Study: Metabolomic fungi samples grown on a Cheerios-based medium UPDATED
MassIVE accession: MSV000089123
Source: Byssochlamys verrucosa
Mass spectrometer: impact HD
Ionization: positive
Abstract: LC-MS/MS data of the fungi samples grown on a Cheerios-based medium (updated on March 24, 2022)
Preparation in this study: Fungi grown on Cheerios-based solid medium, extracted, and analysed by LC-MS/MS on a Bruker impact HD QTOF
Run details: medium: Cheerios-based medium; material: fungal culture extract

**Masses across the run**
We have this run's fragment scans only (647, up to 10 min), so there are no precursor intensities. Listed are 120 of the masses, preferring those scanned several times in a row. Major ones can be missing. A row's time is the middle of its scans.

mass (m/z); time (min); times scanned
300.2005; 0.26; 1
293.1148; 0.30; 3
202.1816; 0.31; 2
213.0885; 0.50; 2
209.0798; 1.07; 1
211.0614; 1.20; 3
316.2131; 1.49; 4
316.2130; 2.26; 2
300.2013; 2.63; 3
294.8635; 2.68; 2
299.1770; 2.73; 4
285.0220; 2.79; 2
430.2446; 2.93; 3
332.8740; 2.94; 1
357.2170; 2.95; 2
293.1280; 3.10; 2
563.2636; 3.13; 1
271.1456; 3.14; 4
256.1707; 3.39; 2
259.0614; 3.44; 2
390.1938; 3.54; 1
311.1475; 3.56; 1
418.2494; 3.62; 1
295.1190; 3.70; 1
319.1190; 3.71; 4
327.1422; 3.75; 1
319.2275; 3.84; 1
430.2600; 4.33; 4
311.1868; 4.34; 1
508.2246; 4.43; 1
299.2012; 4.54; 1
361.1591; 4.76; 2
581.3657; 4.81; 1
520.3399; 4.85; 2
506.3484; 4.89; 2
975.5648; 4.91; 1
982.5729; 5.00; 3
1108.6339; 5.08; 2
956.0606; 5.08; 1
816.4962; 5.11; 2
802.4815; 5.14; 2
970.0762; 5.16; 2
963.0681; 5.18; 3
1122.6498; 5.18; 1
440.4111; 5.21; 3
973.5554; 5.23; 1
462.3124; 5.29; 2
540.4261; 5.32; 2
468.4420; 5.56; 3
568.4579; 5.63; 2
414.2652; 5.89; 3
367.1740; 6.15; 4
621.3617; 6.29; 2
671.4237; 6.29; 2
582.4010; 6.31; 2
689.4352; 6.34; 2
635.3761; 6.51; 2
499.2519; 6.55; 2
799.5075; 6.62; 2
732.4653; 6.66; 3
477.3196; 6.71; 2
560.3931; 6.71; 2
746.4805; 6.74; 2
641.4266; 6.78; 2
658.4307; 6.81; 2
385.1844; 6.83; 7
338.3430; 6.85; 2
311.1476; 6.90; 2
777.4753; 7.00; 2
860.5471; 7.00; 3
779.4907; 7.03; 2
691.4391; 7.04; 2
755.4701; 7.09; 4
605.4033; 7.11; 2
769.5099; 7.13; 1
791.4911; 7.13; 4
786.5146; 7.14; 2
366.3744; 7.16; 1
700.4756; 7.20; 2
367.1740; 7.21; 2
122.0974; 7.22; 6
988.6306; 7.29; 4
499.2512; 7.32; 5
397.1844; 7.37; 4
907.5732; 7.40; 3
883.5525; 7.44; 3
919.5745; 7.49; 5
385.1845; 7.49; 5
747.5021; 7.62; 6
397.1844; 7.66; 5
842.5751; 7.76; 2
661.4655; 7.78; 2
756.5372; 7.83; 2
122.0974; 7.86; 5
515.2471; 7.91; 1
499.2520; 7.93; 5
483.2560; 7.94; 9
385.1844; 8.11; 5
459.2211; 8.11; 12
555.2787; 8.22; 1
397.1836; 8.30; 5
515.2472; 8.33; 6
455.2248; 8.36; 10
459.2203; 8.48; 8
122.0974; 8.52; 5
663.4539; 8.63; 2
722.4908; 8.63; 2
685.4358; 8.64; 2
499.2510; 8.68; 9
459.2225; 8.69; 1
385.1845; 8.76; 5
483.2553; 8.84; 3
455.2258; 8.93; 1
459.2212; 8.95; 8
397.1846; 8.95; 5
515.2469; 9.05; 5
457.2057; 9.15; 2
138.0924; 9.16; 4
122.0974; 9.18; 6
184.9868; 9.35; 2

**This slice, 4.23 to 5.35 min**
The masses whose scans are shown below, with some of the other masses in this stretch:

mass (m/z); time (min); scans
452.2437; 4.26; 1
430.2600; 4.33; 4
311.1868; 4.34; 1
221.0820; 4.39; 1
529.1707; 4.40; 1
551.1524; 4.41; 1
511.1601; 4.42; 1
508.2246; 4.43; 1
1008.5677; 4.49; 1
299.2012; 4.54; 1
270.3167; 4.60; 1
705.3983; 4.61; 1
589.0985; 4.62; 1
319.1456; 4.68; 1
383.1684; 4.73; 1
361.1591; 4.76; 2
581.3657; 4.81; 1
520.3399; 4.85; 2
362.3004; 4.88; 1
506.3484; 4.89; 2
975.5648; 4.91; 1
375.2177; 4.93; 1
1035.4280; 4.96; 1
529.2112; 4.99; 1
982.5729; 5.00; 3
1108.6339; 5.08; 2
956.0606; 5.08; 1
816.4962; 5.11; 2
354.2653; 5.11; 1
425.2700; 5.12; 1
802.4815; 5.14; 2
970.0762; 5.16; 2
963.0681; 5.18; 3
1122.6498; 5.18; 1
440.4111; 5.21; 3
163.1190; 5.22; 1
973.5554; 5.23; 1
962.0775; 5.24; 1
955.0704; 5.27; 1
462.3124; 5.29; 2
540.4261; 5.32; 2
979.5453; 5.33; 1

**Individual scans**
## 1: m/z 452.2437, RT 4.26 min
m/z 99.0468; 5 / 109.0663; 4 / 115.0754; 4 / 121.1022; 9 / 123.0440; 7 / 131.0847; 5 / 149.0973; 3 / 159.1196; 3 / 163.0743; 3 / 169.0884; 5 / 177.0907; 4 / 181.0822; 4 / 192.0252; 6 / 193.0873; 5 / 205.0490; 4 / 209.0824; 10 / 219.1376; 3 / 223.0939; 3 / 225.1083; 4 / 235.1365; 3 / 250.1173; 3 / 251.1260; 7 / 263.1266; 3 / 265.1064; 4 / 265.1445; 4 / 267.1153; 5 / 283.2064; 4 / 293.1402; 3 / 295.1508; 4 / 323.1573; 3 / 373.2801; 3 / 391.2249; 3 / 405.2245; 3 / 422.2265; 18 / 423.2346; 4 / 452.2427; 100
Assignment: C25H35NNaO5+; most likely C25H35NO5 as [M+Na]+. No structure assigned. A better scan would help confirm this. Confidence 0.84.
Fragment ions: 109.0663: C7H9O+; 115.0754: C6H11O2+; 121.1022: C9H13+; 149.0973: C10H13O+; 163.0743: C8H12NaO2+; 169.0884: C9H13O3+; 177.0907: C9H14NaO2+; 193.0873: C11H13O3+; 205.0490: C9H10NaO4+; 219.1376: C12H20NaO2+; 223.0939: C10H16NaO4+; 251.1260: C12H20NaO4+; 263.1266: C13H20NaO4+ (loss of C12H15NO); 265.1064: C12H18NaO5+ (loss of C13H17N); 295.1508: C23H19+; 391.2249: C24H32NaO3+ (loss of CH3NO2); 452.2427: C25H35NNaO5+ precursor

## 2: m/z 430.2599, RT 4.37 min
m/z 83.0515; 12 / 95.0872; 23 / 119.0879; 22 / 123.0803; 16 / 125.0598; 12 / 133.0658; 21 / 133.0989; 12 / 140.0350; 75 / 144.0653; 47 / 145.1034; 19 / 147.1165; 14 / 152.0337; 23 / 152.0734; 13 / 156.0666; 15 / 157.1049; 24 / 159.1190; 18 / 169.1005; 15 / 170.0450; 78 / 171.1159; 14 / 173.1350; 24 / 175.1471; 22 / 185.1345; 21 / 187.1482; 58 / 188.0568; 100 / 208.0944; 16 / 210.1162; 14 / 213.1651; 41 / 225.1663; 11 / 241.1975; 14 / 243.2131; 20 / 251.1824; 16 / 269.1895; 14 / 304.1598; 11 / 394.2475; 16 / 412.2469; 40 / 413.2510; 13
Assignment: Comes out with scan 1, and together they fit one molecule, C25H35NO5, as [M+Na]+ there and [M+H]+ here. That would make the ion C25H36NO5+.
Possible structures for C25H35NO5 [M+H]+ (probability): 0.14 CC1=CC2CC(C)CCC2C2(C)C(=C3C(=O)C(CO)N(C)C3=O)OC(C=CC(C)O)C12; 0.86 none of these
Fragment ions: 95.0872: C7H11+; 123.0803: C8H11O+; 125.0598: C7H9O2+; 133.0658: C9H9O+; 140.0350: C6H6NO3+; 144.0653: C6H10NO3+; 145.1034: C11H13+; 147.1165: C11H15+; 156.0666: C7H10NO3+; 159.1190: C12H15+; 170.0450: C7H8NO4+; 173.1350: C13H17+; 185.1345: C14H17+; 187.1482: C14H19+; 188.0568: C7H10NO5+; 213.1651: C16H21+; 225.1663: C17H21+; 241.1975: C18H25+ (loss of C7H11NO5); 243.2131: C18H27+ (loss of C7H9NO5); 251.1824: C19H23+ (loss of C6H13NO5)

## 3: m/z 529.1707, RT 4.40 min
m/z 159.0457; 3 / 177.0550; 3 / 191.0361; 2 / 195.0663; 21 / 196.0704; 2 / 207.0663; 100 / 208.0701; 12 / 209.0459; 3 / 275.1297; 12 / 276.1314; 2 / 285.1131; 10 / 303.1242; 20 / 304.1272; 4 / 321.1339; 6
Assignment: Tentatively COc1c(C)c2c(c(O)c1CC=C(C)CCC(=O)OC1c3cc(O)cc(O)c3C(=O)OC1(C)O)C(=O)OC2 (C27H28O11, [M+H]+). Confidence 0.52. Class: Isocoumarans.
Possible structures for C27H28O11 [M+H]+ (probability): 0.52 COc1c(C)c2c(c(O)c1CC=C(C)CCC(=O)OC1c3cc(O)cc(O)c3C(=O)OC1(C)O)C(=O)OC2; 0.04 COc1c(CC=C(C)CCC(=O)OC2c3cc(O)cc(O)c3C(=O)OC2(C)O)c(O)c(C)c2c1C(=O)OC2 (in silico); 0.44 none of these
Fragment ions: 195.0663: C10H11O4+; 207.0663: C11H11O4+; 275.1297: C16H19O4+; 285.1131: C17H17O4+; 303.1242: C17H19O5+; 321.1339: C17H21O6+

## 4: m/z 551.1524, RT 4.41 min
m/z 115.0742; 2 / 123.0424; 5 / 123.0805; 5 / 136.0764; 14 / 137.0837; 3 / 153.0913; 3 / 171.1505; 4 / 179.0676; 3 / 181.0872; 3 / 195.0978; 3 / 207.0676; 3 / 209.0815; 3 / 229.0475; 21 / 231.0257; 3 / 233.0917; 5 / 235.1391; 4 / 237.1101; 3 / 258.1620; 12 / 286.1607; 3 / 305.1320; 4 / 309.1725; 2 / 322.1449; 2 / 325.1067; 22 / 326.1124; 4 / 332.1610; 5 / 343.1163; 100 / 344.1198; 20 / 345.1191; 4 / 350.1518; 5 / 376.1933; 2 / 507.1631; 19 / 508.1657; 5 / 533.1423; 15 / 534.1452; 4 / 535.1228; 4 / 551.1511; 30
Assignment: Elutes with scan 3, and the two masses fit one molecule, C27H28O11, as [M+H]+ there and [M+Na]+ here. Tentatively COc1c(C)c2c(c(O)c1CC=C(C)CCC(=O)OC1c3cc(O)cc(O)c3C(=O)OC1(C)O)C(=O)OC2 (C27H28O11, [M+Na]+). Confidence 0.53.
Possible structures for C27H28O11 [M+Na]+ (probability): 0.53 COc1c(C)c2c(c(O)c1CC=C(C)CCC(=O)OC1c3cc(O)cc(O)c3C(=O)OC1(C)O)C(=O)OC2; 0.47 none of these
Fragment ions: 123.0805: C8H11O+; 229.0475: C11H10NaO4+; 507.1631: C26H28NaO9+ (loss of CO2); 533.1423: C27H26NaO10+ (loss of H2O); 551.1511: C27H28NaO11+ precursor

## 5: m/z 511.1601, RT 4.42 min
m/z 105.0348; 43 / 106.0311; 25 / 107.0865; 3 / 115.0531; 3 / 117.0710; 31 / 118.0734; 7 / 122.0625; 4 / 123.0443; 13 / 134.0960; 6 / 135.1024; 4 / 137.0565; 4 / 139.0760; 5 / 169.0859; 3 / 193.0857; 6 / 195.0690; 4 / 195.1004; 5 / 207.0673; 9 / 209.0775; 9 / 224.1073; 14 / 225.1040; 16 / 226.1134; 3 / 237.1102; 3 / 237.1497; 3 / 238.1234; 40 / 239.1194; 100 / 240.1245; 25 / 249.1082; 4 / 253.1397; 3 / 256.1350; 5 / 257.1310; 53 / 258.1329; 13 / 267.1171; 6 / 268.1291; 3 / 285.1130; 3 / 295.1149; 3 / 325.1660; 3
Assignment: Best ion formula, uncertain: C27H27O10+. This ion alone may not settle the call.

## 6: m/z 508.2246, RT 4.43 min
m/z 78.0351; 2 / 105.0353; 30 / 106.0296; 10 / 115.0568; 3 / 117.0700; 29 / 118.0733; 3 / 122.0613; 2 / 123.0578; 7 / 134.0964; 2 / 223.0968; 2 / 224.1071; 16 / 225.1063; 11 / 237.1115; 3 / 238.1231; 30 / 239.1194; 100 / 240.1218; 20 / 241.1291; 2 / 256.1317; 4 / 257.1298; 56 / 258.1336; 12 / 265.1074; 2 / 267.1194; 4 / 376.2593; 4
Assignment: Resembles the [M+H]+ spectrum of Asperphenamate (O=C(NC(COC(=O)C(Cc1ccccc1)NC(=O)c1ccccc1)Cc1ccccc1)c1ccccc1, m/z 507.2278); the precursor differs by +N -CH. Formula C31H29N3O4, [M+H]+. Treat the relationship as a lead only.
Fragment ions: 105.0353: C7H5O+; 106.0296: C6H4NO+; 117.0700: C9H9+; 122.0613: C7H8NO+; 134.0964: C9H12N+; 224.1071: C15H14NO+; 238.1231: C16H16NO+; 239.1194: C15H15N2O+; 256.1317: C11H18N3O4+; 257.1298: C15H17N2O2+

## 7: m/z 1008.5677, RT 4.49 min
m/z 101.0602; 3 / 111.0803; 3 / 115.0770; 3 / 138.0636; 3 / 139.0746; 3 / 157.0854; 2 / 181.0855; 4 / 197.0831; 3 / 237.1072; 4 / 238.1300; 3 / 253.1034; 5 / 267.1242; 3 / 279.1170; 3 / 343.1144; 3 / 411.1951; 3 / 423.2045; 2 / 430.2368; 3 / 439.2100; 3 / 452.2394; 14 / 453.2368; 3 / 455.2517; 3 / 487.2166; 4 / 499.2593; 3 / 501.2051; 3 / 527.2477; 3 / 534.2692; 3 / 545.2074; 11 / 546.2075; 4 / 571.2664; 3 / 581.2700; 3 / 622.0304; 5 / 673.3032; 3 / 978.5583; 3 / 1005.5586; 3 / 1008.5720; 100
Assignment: Mass differences fit CH2O to 978.5583. Fragments with one fitting formula: 115.0770 C6H11O2+.

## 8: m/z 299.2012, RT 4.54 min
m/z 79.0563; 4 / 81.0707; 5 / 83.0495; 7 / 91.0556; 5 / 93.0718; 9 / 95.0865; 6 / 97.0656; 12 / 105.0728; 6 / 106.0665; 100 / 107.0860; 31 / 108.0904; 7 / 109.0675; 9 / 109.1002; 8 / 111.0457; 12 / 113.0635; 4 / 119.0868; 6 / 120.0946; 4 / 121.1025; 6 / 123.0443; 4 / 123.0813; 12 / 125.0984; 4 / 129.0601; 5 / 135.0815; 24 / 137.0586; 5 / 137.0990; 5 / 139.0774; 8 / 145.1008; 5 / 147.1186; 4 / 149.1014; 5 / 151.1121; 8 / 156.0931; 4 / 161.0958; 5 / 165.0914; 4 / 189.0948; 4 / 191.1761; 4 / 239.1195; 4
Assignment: Best ion formula, uncertain: C20H27O2+. A better scan would help confirm this. Much of the strong signal is not assigned to this ion.

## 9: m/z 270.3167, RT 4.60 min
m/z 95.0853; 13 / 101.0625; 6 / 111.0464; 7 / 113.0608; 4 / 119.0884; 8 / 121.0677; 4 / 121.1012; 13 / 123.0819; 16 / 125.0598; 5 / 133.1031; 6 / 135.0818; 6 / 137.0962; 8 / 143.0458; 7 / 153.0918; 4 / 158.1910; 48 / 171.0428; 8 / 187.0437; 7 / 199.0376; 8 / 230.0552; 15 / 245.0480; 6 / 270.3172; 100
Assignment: Best ion formula, uncertain: C18H40N+.

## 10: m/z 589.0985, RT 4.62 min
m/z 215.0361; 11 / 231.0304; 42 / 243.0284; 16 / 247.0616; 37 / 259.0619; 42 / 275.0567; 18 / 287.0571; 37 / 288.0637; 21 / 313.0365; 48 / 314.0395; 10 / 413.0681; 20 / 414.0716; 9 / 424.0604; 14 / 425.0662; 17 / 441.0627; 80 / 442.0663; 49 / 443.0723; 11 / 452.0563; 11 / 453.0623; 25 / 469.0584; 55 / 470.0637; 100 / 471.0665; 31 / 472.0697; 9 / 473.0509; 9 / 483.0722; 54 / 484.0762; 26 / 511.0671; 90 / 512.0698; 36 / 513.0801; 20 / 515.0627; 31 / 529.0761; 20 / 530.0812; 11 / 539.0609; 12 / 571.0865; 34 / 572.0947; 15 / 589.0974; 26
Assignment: Ion formula C30H21O13+; adduct and structure open. Confidence 0.99. Class: Naphthopyrans.
Fragment ions: 215.0361: C12H7O4+; 231.0304: C12H7O5+; 247.0616: C13H11O5+; 259.0619: C14H11O5+; 275.0567: C14H11O6+; 287.0571: C15H11O6+; 313.0365: C16H9O7+; 413.0681: C24H13O7+ (loss of C6H8O6); 425.0662: C25H13O7+ (loss of C5H8O6); 441.0627: C25H13O8+ (loss of C5H8O5); 473.0509: C25H13O10+ (loss of C5H8O3); 483.0722: C27H15O9+ (loss of C3H6O4); 511.0671: C28H15O10+ (loss of C2H6O3); 515.0627: C27H15O11+ (loss of C3H6O2); 529.0761: C28H17O11+ (loss of C2H4O2); 539.0609: C29H15O11+; 571.0865: C30H19O12+ (loss of H2O); 589.0974: C30H21O13+ precursor

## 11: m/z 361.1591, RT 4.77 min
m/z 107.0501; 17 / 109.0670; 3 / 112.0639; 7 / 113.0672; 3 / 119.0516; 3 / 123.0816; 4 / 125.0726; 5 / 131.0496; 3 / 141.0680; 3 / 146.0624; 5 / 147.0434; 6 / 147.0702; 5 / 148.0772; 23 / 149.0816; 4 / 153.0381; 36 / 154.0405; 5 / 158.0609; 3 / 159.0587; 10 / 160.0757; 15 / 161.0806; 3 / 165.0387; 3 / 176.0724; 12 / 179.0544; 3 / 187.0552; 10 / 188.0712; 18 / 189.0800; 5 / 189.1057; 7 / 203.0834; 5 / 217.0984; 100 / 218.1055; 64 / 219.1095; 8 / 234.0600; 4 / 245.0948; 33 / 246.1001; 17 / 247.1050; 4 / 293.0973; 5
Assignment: C19H24N2O3S, [M+H]+: Fusaperazine E or an isomer (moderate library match). CSC1C(=O)N(C)C(=Cc2ccc(OCC=C(C)C)cc2)C(=O)N1C. Compound class: Organic acids and derivatives / Carboxylic acids and derivatives.
Fragment ions: 107.0501: C7H7O+; 125.0726: C6H9N2O+; 141.0680: C6H9N2O2+; 148.0772: C9H10NO+; 153.0381: C8H9OS+; 159.0587: C6H11N2OS+; 160.0757: C10H10NO+; 176.0724: C10H10NO2+ (loss of C9H15NOS); 188.0712: C11H10NO2+ (loss of C8H15NOS); 189.1057: C8H17N2OS+ (loss of C11H8O2); 217.0984: C12H13N2O2+ (loss of C7H12OS); 245.0948: C13H13N2O3+ (loss of C6H12S)

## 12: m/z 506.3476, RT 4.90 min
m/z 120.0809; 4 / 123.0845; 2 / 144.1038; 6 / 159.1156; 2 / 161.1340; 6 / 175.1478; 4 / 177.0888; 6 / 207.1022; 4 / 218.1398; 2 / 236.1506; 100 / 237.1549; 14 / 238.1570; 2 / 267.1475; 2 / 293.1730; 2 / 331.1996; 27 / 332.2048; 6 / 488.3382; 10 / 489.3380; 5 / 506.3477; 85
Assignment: lyso-DGTS or lyso-DGTA betaine lipid; LDGTS 19:5; C29H47NO6; [M+H]+. Double-bond position and branching are not determined.
Fragment ions: 144.1038: C7H14NO2+; 161.1340: C12H17+; 236.1506: C10H22NO5+; 488.3382: C29H46NO5+ (loss of H2O); 506.3477: C29H48NO6+ precursor

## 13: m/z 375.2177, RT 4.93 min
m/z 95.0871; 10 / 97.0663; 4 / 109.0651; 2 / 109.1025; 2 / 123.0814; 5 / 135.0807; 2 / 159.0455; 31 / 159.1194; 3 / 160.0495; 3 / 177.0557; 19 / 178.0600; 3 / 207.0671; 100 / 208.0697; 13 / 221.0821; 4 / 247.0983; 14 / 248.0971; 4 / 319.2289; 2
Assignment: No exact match. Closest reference: 10-(4-hydroxy-6-methoxy-7-methyl-3-oxo-1H-2-benzofuran-5-yl)-4,8-dimethyldeca-4,8-dienoic acid, COc1c(C)c2c(c(O)c1CC=C(C)CCC=C(C)CCC(=O)O)C(=O)OC2 ([M+H-H2O]+ 371.1853), shifted by +4.0313 (+H4). That gives C22H31O5+. Probably four more hydrogens; the site is not known. Treat the relationship as a lead only.
Fragment ions: 95.0871: C7H11+; 109.0651: C7H9O+; 109.1025: C8H13+; 123.0814: C8H11O+; 135.0807: C9H11O+; 159.0455: C10H7O2+; 177.0557: C10H9O3+ (loss of C12H22O2); 207.0671: C11H11O4+ (loss of C11H20O); 221.0821: C12H13O4+ (loss of C10H18O); 247.0983: C14H15O4+ (loss of C8H16O)

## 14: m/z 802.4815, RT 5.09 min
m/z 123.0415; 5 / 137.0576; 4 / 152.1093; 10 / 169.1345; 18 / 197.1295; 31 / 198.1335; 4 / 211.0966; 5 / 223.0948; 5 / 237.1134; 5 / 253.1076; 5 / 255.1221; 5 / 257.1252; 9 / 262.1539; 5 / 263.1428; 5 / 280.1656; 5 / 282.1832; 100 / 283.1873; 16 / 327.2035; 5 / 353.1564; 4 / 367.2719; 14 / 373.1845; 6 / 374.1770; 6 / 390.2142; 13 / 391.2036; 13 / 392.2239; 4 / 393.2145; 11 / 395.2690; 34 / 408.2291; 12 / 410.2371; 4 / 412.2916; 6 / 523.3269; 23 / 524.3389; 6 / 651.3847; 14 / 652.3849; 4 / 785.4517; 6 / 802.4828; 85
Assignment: Best ion formula, uncertain: C39H64N9O9+. Confidence 0.50.
Fragment ions: 152.1093: C9H14NO+; 169.1345: C9H17N2O+; 197.1295: C10H17N2O2+; 282.1832: C14H24N3O3+; 802.4828: C39H64N9O9+ precursor

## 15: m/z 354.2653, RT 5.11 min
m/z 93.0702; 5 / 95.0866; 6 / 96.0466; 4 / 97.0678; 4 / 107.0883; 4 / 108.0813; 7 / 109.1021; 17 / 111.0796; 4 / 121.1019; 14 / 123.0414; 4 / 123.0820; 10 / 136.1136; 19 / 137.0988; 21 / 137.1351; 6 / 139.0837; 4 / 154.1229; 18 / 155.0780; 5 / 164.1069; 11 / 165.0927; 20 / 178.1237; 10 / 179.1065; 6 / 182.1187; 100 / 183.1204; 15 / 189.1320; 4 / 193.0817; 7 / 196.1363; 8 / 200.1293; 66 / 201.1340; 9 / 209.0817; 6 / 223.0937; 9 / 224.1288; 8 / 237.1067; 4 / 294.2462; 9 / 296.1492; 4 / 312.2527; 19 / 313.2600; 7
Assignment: Ion formula C20H36NO4+; adduct and structure open. Confidence 1.00.
Fragment ions: 93.0702: C7H9+; 95.0866: C7H11+; 108.0813: C7H10N+; 109.1021: C8H13+; 121.1019: C9H13+; 123.0820: C8H11O+; 136.1136: C9H14N+; 154.1229: C9H16NO+; 164.1069: C10H14NO+ (loss of C10H22O3); 165.0927: C10H13O2+ (loss of C10H23NO2); 178.1237: C11H16NO+ (loss of C9H20O3); 179.1065: C11H15O2+ (loss of C9H21NO2); 182.1187: C10H16NO2+ (loss of C10H20O2); 200.1293: C10H18NO3+ (loss of C10H18O); 224.1288: C12H18NO3+ (loss of C8H18O); 294.2462: C18H32NO2+ (loss of C2H4O2)

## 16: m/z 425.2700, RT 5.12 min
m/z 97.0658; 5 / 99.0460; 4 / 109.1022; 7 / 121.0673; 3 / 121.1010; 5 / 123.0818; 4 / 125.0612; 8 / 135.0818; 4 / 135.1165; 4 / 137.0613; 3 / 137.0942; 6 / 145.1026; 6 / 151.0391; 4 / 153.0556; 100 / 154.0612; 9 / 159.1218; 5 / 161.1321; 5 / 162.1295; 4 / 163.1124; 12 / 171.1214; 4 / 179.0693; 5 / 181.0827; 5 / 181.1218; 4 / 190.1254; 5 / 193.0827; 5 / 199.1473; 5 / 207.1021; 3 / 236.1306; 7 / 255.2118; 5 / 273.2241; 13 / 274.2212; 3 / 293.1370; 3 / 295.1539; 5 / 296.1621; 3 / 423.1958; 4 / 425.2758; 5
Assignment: Ion formula C27H37O4+; adduct and structure open. Confidence 1.00.
Possible structures for C27H36O4 [M+H]+ (probability): 0.13 Brevione B, CC1=CCC2C3(C)CCC(=O)C(C)(C)C3CCC2(C)C12Cc1c(c(C)c(C)oc1=O)O2; 0.04 CC1=CCC2C3(C)CCC(=O)CC(C)C3CCC2(C)C12Cc1c(c(C)c(C)oc1=O)O2; 0.83 none of these
Fragment ions: 97.0658: C6H9O+; 99.0460: C5H7O2+; 109.1022: C8H13+; 121.1010: C9H13+; 125.0612: C7H9O2+; 135.1165: C10H15+; 145.1026: C11H13+; 153.0556: C8H9O3+; 163.1124: C11H15O+; 255.2118: C19H27+ (loss of C8H10O4); 273.2241: C19H29O+ (loss of C8H8O3); 425.2758: C27H37O4+ precursor

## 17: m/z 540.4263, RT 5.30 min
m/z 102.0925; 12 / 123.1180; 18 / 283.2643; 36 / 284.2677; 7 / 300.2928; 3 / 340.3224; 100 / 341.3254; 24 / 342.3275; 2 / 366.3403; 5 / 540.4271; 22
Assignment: C31H58NO6+; most likely C31H57NO6 as [M+H]+. No structure assigned. Confidence 0.81. Class: Fatty Acyls.
Possible structures for C31H57NO6 [M+H]+ (probability): 0.23 CCCCCCCCCCCCCCCC(=O)OCCN1C(C)(C)CC(OC(=O)CCC(=O)O)CC1(C)C (in silico); 0.77 none of these
Fragment ions: 102.0925: C5H12NO+; 123.1180: C9H15+; 283.2643: C18H35O2+; 340.3224: C21H42NO2+; 366.3403: C23H44NO2+ (loss of C8H14O4); 540.4271: C31H58NO6+ precursor

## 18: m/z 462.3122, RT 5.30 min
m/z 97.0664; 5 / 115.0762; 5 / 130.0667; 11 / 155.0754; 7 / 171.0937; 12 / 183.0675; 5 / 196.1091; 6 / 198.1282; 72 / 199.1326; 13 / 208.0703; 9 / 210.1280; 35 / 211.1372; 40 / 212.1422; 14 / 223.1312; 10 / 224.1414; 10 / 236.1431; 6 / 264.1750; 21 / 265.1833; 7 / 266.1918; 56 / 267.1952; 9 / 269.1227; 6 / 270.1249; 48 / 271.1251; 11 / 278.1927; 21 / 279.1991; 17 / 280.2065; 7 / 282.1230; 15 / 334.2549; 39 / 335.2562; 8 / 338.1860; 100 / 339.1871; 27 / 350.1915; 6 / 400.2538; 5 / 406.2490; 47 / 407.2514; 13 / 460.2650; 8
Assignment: [M+H]+, C29H39N3O2, C(C=C(C)C)c1cc(CC=C(C)C)c2[nH]c(C(C)(C)C=C)c(CC3NC(=O)C(C)NC3=O)c2c1, echinulin [level 2] Regioisomers cannot be ruled out by MS2. Class: Organic acids and derivatives / Carboxylic acids and derivatives.
Fragment ions: 130.0667: C9H8N+ indolylmethyl (quinolinium); 171.0937: C11H11N2+; 196.1091: C9H14N3O2+; 198.1282: C14H16N+; 210.1280: C15H16N+; 224.1414: C11H18N3O2+; 236.1431: C17H18N+; 264.1750: C19H22N+ (loss of C10H18N2O2); 266.1918: C19H24N+ (loss of C10H16N2O2); 270.1249: C15H16N3O2+ (loss of C14H24); 278.1927: C20H24N+ (loss of C9H16N2O2); 280.2065: C20H26N+ (loss of C9H14N2O2); 334.2549: C24H32N+ (loss of C5H8N2O2); 338.1860: C20H24N3O2+ (loss of C9H16); 350.1915: C21H24N3O2+ (loss of C8H16); 406.2490: C25H32N3O2+ (loss of C4H8)

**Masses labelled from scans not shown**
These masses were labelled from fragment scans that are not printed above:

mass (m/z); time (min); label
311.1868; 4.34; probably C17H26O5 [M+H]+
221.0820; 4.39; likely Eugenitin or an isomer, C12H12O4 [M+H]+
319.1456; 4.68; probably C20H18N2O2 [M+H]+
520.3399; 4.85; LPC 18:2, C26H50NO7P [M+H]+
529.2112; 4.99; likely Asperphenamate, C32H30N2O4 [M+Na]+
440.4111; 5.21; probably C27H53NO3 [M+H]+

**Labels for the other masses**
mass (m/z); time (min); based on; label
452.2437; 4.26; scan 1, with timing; probably [M+Na]+ of the molecule that gives 430.2600 (C25H35NO5)
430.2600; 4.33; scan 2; probably C25H35NO5 [M+H]+
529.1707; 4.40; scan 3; tentatively COc1c(C)c2c(c(O)c1CC=C(C)CCC(=O)OC1c3cc(O)cc(O)c3C(=O)OC1(C)O)C(=O)OC2, C27H28O11 [M+H]+
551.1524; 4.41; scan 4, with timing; probably [M+Na]+ of the molecule that gives 529.1707 (C27H28O11)
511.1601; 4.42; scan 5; tentatively C27H27O10+
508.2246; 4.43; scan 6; probably C31H29N3O4 [M+H]+
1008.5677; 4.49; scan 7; unlabelled
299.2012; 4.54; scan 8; tentatively C20H27O2+ (the spectrum may be mixed)
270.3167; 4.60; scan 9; tentatively C18H40N+
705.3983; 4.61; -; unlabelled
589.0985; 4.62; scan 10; C30H21O13+
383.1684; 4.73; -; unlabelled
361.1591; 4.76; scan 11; tentatively Fusaperazine E or an isomer, C19H24N2O3S [M+H]+
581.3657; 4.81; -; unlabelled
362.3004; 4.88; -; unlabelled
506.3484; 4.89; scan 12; LDGTS 19:5, C29H47NO6 [M+H]+
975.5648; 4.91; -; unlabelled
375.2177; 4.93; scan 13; C22H31O5+
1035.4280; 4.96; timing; probably [2M+Na]+ of the molecule that gives 529.2112 (likely Asperphenamate)
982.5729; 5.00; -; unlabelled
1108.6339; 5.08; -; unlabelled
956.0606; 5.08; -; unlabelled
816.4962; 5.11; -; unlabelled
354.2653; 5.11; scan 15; C20H36NO4+
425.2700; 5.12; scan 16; C27H37O4+
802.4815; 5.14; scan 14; tentatively C39H64N9O9+
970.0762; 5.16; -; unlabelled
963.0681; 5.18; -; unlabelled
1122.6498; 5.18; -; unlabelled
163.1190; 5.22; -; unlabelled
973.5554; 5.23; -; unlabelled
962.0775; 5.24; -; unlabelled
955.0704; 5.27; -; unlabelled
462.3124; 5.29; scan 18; putatively echinulin, C29H39N3O2 [M+H]+
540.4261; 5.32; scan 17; probably C31H57NO6 [M+H]+
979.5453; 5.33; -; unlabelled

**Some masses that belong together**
- At 4.33 min, 2 masses probably come from one molecule, C25H35NO5: 430.2600 [M+H]+ and 452.2437 [M+Na]+.
- At 4.40 min, 2 masses probably come from one molecule, tentatively COc1c(C)c2c(c(O)c1CC=C(C)CCC(=O)OC1c3cc(O)cc(O)c3C(=O)OC1(C)O)C(=O)OC2 (C27H28O11): 529.1707 [M+H]+ and 551.1524 [M+Na]+.
- At 4.99 min, 2 masses probably come from one molecule, likely Asperphenamate (C32H30N2O4): 529.2112 [M+Na]+ and 1035.4280 [2M+Na]+.